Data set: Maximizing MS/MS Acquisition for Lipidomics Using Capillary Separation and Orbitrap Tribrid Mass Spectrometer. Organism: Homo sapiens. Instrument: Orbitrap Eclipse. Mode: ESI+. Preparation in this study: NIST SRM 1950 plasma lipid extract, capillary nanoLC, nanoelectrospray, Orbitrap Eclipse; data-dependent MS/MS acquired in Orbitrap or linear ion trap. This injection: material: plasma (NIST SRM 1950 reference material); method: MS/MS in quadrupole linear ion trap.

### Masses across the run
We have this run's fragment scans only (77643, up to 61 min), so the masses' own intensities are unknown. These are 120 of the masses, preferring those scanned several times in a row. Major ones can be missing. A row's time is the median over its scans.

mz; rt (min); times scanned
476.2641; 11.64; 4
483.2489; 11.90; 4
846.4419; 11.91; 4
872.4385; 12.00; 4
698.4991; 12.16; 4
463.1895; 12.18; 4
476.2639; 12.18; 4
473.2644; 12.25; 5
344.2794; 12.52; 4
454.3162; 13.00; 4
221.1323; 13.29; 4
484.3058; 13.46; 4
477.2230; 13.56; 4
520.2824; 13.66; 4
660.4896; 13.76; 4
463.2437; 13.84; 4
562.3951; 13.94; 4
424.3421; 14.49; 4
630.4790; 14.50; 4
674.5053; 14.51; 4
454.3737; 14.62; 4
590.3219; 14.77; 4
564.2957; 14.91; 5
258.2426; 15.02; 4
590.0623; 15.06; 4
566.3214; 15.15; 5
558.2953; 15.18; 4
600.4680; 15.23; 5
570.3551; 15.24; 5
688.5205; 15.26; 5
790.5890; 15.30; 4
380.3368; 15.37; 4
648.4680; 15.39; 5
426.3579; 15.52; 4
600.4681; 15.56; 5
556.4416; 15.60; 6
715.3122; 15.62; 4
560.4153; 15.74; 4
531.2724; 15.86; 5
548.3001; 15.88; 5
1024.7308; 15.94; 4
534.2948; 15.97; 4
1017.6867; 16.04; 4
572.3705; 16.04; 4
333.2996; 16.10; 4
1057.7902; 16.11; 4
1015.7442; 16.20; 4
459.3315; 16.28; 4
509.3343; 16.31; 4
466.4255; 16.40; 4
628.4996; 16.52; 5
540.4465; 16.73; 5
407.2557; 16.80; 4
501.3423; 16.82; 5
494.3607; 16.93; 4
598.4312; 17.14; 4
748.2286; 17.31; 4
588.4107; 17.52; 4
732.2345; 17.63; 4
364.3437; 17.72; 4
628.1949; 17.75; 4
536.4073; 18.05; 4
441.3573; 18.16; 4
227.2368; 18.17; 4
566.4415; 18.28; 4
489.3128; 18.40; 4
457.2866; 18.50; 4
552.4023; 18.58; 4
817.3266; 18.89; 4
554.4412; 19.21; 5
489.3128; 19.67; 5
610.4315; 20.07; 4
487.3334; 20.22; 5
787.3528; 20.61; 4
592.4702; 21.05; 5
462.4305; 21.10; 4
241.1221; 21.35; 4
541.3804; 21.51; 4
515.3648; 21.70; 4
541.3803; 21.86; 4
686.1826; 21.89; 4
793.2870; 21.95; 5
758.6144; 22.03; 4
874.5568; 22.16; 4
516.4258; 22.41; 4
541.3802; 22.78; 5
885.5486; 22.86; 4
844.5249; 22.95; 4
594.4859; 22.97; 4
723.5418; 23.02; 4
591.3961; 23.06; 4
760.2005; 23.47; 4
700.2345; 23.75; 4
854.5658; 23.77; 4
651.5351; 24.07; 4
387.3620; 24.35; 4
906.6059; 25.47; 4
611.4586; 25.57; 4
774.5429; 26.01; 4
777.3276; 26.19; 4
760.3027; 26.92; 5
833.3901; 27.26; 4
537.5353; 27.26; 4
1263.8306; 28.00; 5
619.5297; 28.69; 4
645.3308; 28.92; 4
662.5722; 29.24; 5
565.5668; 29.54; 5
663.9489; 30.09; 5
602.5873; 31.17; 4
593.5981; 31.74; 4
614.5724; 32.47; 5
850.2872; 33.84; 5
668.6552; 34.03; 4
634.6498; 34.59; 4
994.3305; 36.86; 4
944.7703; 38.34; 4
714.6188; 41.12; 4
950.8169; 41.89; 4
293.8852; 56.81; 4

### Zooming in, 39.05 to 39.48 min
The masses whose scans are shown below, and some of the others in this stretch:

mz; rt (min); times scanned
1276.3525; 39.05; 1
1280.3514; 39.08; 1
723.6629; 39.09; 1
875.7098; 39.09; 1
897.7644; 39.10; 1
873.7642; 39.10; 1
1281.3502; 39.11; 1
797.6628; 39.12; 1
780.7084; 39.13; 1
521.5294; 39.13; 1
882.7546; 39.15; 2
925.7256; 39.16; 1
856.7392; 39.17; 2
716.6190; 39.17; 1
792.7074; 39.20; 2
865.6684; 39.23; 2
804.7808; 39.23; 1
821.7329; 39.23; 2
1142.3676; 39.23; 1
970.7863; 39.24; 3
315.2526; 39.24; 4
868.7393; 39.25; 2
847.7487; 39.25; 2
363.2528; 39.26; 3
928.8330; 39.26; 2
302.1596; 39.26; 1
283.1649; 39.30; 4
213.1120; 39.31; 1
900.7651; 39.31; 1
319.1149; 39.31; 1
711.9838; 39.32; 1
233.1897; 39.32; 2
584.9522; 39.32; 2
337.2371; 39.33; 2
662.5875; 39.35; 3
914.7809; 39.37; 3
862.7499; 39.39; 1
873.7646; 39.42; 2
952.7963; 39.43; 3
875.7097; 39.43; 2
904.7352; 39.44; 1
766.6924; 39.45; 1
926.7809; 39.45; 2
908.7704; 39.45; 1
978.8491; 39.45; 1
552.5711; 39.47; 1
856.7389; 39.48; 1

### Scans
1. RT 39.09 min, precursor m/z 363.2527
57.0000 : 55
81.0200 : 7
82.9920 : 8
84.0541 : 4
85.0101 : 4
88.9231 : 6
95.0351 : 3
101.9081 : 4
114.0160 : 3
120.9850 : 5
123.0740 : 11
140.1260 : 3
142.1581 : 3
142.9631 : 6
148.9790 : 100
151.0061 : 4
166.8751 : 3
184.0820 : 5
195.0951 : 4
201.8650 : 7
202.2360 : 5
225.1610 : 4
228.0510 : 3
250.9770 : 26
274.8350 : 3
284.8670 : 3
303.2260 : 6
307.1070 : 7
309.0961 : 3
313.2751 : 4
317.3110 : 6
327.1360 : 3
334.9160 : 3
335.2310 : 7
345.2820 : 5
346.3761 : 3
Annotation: Best ion formula, uncertain: C22H35O4+. This scan alone may not settle the call. Some main peaks are unassigned, so the spectrum may be mixed.

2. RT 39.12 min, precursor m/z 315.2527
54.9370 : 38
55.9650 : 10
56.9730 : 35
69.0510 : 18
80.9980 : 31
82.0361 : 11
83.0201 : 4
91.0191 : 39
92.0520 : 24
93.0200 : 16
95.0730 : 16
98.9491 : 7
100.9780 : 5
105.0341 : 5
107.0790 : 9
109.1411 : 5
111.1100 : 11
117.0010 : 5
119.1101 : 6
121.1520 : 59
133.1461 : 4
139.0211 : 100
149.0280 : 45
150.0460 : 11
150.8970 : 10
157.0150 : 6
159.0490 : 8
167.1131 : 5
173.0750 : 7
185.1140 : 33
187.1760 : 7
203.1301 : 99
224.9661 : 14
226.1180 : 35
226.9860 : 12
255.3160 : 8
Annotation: Composition C18H35O4+; not identified further. This scan alone may not settle the call. Some main peaks are unassigned, so the spectrum may be mixed.

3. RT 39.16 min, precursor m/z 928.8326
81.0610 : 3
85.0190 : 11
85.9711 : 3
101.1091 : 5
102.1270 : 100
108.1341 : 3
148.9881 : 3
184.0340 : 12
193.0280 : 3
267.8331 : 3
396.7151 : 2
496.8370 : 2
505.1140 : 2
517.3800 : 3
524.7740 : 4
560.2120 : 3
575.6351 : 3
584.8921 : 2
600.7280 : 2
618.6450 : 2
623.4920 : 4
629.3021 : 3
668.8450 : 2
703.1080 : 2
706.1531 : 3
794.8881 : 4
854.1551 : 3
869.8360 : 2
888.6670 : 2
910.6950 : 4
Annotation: Composition C59H110NO6+; not identified further. Class: Glycerolipids.

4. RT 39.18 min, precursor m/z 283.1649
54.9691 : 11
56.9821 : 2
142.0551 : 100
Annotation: Best ion formula, uncertain: C14H23N2O4+. This scan alone may not settle the call. Some main peaks are unassigned, so the spectrum may be mixed.

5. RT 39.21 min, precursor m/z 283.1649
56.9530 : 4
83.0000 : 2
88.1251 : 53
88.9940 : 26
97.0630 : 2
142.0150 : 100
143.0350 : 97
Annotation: Best ion formula, uncertain: C14H23N2O4+. This scan alone may not settle the call.

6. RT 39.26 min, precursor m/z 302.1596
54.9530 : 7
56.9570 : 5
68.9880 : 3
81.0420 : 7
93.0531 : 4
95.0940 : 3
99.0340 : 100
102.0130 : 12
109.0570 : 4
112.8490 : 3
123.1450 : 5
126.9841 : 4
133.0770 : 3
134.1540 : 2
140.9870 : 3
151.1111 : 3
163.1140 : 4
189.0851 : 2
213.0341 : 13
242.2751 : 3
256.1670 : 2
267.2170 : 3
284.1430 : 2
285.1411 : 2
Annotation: Composition C14H24NO6+; not identified further. This scan alone may not settle the call. Some main peaks are unassigned, so the spectrum may be mixed.

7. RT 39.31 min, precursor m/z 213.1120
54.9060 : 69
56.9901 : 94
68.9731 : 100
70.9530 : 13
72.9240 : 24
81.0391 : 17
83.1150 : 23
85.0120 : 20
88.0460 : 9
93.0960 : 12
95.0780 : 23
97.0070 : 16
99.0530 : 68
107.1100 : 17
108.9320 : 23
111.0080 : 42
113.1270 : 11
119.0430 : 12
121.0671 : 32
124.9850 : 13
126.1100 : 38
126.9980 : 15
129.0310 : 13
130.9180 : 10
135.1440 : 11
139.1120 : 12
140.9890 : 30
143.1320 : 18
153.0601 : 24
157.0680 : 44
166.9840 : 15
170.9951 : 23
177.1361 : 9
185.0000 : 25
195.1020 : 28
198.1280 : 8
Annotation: Best ion formula, uncertain: C11H17O4+. Some main peaks are unassigned, so the spectrum may be mixed.

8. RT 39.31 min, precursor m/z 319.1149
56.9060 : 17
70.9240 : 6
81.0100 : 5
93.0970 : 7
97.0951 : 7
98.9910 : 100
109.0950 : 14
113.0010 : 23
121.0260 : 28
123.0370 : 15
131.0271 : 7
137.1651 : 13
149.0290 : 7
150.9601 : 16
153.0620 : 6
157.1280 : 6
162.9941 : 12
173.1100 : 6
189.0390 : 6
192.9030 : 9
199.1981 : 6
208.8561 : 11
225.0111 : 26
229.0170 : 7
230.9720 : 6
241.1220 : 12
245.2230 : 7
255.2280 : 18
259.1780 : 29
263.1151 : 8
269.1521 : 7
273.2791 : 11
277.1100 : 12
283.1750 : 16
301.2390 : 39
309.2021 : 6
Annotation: Best ion formula, uncertain: C15H20NaO6+. This ion alone may not settle the call. Some main peaks are unassigned, so the spectrum may be mixed.

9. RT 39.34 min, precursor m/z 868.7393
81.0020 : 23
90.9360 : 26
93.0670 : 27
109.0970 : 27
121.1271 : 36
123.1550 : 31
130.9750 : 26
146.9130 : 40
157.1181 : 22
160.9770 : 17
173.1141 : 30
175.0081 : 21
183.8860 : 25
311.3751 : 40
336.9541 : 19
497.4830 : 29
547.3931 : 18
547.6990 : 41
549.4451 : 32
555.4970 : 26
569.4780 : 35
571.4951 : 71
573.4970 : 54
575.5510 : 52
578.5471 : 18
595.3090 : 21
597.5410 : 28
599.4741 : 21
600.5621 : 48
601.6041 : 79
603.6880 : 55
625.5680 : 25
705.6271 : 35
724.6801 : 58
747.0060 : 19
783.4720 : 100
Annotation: Best ion formula, uncertain: C55H98NO6+. Some main peaks are unassigned, so the spectrum may be mixed.

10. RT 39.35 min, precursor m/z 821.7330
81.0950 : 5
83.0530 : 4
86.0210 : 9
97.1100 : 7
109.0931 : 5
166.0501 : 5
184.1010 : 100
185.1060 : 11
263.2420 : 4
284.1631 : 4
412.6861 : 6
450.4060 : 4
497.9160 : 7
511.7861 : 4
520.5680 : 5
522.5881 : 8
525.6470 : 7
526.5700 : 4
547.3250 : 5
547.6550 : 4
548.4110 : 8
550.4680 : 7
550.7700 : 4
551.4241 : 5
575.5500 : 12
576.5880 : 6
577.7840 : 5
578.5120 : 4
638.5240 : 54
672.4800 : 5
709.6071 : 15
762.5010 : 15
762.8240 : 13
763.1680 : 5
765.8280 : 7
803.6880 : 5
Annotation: Best ion formula, uncertain: C50H97N2O6+. This ion alone may not settle the call.

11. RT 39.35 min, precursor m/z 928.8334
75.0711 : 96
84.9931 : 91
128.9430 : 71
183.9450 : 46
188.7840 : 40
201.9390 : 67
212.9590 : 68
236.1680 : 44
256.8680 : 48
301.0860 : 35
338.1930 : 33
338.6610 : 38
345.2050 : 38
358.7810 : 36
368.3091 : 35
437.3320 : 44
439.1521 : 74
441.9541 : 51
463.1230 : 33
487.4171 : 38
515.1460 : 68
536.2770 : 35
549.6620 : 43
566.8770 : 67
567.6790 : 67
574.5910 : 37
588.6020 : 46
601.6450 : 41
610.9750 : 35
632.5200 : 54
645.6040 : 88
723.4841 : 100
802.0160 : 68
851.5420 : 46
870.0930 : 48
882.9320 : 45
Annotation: Best ion formula, uncertain: C59H110NO6+.

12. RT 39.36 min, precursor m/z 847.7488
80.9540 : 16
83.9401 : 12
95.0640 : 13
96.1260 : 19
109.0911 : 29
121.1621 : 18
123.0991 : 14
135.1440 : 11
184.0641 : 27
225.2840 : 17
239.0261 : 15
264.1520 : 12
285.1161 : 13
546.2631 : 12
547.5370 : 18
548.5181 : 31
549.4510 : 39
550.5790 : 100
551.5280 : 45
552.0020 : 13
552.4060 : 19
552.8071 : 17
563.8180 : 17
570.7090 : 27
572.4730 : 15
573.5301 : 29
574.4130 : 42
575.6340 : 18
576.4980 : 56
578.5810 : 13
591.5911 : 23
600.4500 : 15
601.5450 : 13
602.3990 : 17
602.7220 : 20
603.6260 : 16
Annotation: Best ion formula, uncertain: C52H99N2O6+. This ion alone may not settle the call.

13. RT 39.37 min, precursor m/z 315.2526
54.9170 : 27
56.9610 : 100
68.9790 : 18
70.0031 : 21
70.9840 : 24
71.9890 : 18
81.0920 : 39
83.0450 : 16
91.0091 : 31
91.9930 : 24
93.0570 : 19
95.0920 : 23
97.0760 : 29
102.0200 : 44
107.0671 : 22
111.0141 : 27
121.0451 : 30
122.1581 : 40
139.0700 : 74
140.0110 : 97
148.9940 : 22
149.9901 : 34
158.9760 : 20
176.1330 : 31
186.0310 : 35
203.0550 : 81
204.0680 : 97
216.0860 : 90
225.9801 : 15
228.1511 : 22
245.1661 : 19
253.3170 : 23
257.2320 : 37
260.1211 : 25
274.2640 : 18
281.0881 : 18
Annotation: Best ion formula, uncertain: C18H35O4+. This scan alone may not settle the call. Some main peaks are unassigned, so the spectrum may be mixed.

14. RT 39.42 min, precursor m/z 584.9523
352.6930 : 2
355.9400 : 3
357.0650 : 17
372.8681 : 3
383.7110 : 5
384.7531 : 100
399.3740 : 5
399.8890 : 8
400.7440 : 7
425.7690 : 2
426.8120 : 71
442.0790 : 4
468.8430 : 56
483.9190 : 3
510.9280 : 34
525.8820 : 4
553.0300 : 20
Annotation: Likely inorganic or metal-containing ion.

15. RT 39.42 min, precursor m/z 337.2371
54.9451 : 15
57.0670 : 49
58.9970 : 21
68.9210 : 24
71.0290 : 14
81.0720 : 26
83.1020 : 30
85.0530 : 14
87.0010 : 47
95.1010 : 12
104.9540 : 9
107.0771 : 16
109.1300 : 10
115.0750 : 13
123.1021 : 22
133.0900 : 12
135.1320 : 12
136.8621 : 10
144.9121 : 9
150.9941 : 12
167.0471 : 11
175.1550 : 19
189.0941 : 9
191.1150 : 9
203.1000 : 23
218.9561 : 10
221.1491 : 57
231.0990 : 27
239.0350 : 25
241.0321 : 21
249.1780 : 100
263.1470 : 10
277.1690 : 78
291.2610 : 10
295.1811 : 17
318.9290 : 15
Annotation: Best ion formula, uncertain: C20H33O4+. Some main peaks are unassigned, so the spectrum may be mixed.

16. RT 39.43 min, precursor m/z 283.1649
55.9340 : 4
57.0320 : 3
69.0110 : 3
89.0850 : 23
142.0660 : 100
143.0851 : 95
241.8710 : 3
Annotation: Best ion formula, uncertain: C14H23N2O4+. This scan alone may not settle the call.

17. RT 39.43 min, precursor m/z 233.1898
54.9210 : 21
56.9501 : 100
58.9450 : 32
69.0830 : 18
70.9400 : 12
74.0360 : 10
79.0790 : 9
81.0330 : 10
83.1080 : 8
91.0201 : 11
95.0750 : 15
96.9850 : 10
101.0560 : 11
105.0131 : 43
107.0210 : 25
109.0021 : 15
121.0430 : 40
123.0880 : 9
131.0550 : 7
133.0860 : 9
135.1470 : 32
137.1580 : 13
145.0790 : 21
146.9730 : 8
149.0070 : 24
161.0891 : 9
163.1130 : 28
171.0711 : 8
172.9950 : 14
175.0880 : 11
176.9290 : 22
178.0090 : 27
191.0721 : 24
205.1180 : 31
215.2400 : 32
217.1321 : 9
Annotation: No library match. No confident formula.

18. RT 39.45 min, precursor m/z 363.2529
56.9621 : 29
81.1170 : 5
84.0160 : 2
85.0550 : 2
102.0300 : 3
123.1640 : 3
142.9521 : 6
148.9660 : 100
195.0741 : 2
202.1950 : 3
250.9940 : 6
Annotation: Best ion formula, uncertain: C22H35O4+. This scan alone may not settle the call. Some main peaks are unassigned, so the spectrum may be mixed.

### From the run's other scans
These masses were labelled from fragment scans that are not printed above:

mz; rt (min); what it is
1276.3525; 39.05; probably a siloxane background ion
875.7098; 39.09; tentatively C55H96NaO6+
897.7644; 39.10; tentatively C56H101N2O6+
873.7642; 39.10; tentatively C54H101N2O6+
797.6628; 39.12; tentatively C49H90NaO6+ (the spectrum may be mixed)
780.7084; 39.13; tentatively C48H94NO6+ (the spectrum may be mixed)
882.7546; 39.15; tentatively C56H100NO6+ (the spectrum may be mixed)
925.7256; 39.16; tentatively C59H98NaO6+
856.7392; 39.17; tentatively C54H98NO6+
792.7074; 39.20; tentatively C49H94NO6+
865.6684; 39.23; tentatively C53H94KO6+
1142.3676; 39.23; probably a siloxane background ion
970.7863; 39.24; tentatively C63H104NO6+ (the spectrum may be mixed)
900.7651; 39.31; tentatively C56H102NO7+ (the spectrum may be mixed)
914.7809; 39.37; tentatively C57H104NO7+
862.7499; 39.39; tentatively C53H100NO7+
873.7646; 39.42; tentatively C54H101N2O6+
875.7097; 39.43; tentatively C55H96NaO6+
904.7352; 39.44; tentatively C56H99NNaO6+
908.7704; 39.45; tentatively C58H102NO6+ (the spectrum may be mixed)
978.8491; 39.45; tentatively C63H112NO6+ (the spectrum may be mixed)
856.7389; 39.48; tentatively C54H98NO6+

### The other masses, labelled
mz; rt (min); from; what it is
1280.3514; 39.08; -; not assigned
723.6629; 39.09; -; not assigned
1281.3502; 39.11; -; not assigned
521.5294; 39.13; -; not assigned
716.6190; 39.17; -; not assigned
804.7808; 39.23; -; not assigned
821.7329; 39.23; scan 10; tentatively C50H97N2O6+
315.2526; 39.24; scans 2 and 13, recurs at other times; probably C18H35O4+ (the spectrum may be mixed) (perhaps background, or a peak's tail)
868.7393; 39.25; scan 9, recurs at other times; tentatively C55H98NO6+ (the spectrum may be mixed) (perhaps background, or a peak's tail)
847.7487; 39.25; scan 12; tentatively C52H99N2O6+
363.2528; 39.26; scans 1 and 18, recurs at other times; tentatively C22H35O4+ (the spectrum may be mixed) (perhaps background, or a peak's tail)
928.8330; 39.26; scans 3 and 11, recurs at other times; C59H110NO6+ (perhaps background, or a peak's tail)
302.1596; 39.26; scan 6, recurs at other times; probably C14H24NO6+ (the spectrum may be mixed) (perhaps background, or a peak's tail)
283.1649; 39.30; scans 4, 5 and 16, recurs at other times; tentatively C14H23N2O4+ (the spectrum may be mixed) (perhaps background, or a peak's tail)
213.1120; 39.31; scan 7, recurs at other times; tentatively C11H17O4+ (the spectrum may be mixed) (perhaps background, or a peak's tail)
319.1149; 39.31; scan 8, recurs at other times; tentatively C15H20NaO6+ (the spectrum may be mixed) (perhaps background, or a peak's tail)
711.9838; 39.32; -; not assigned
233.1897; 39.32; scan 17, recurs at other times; not assigned (perhaps background, or a peak's tail)
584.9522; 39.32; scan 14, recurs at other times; probably an inorganic or metal-containing ion (perhaps background, or a peak's tail)
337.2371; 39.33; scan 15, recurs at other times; tentatively C20H33O4+ (the spectrum may be mixed) (perhaps background, or a peak's tail)
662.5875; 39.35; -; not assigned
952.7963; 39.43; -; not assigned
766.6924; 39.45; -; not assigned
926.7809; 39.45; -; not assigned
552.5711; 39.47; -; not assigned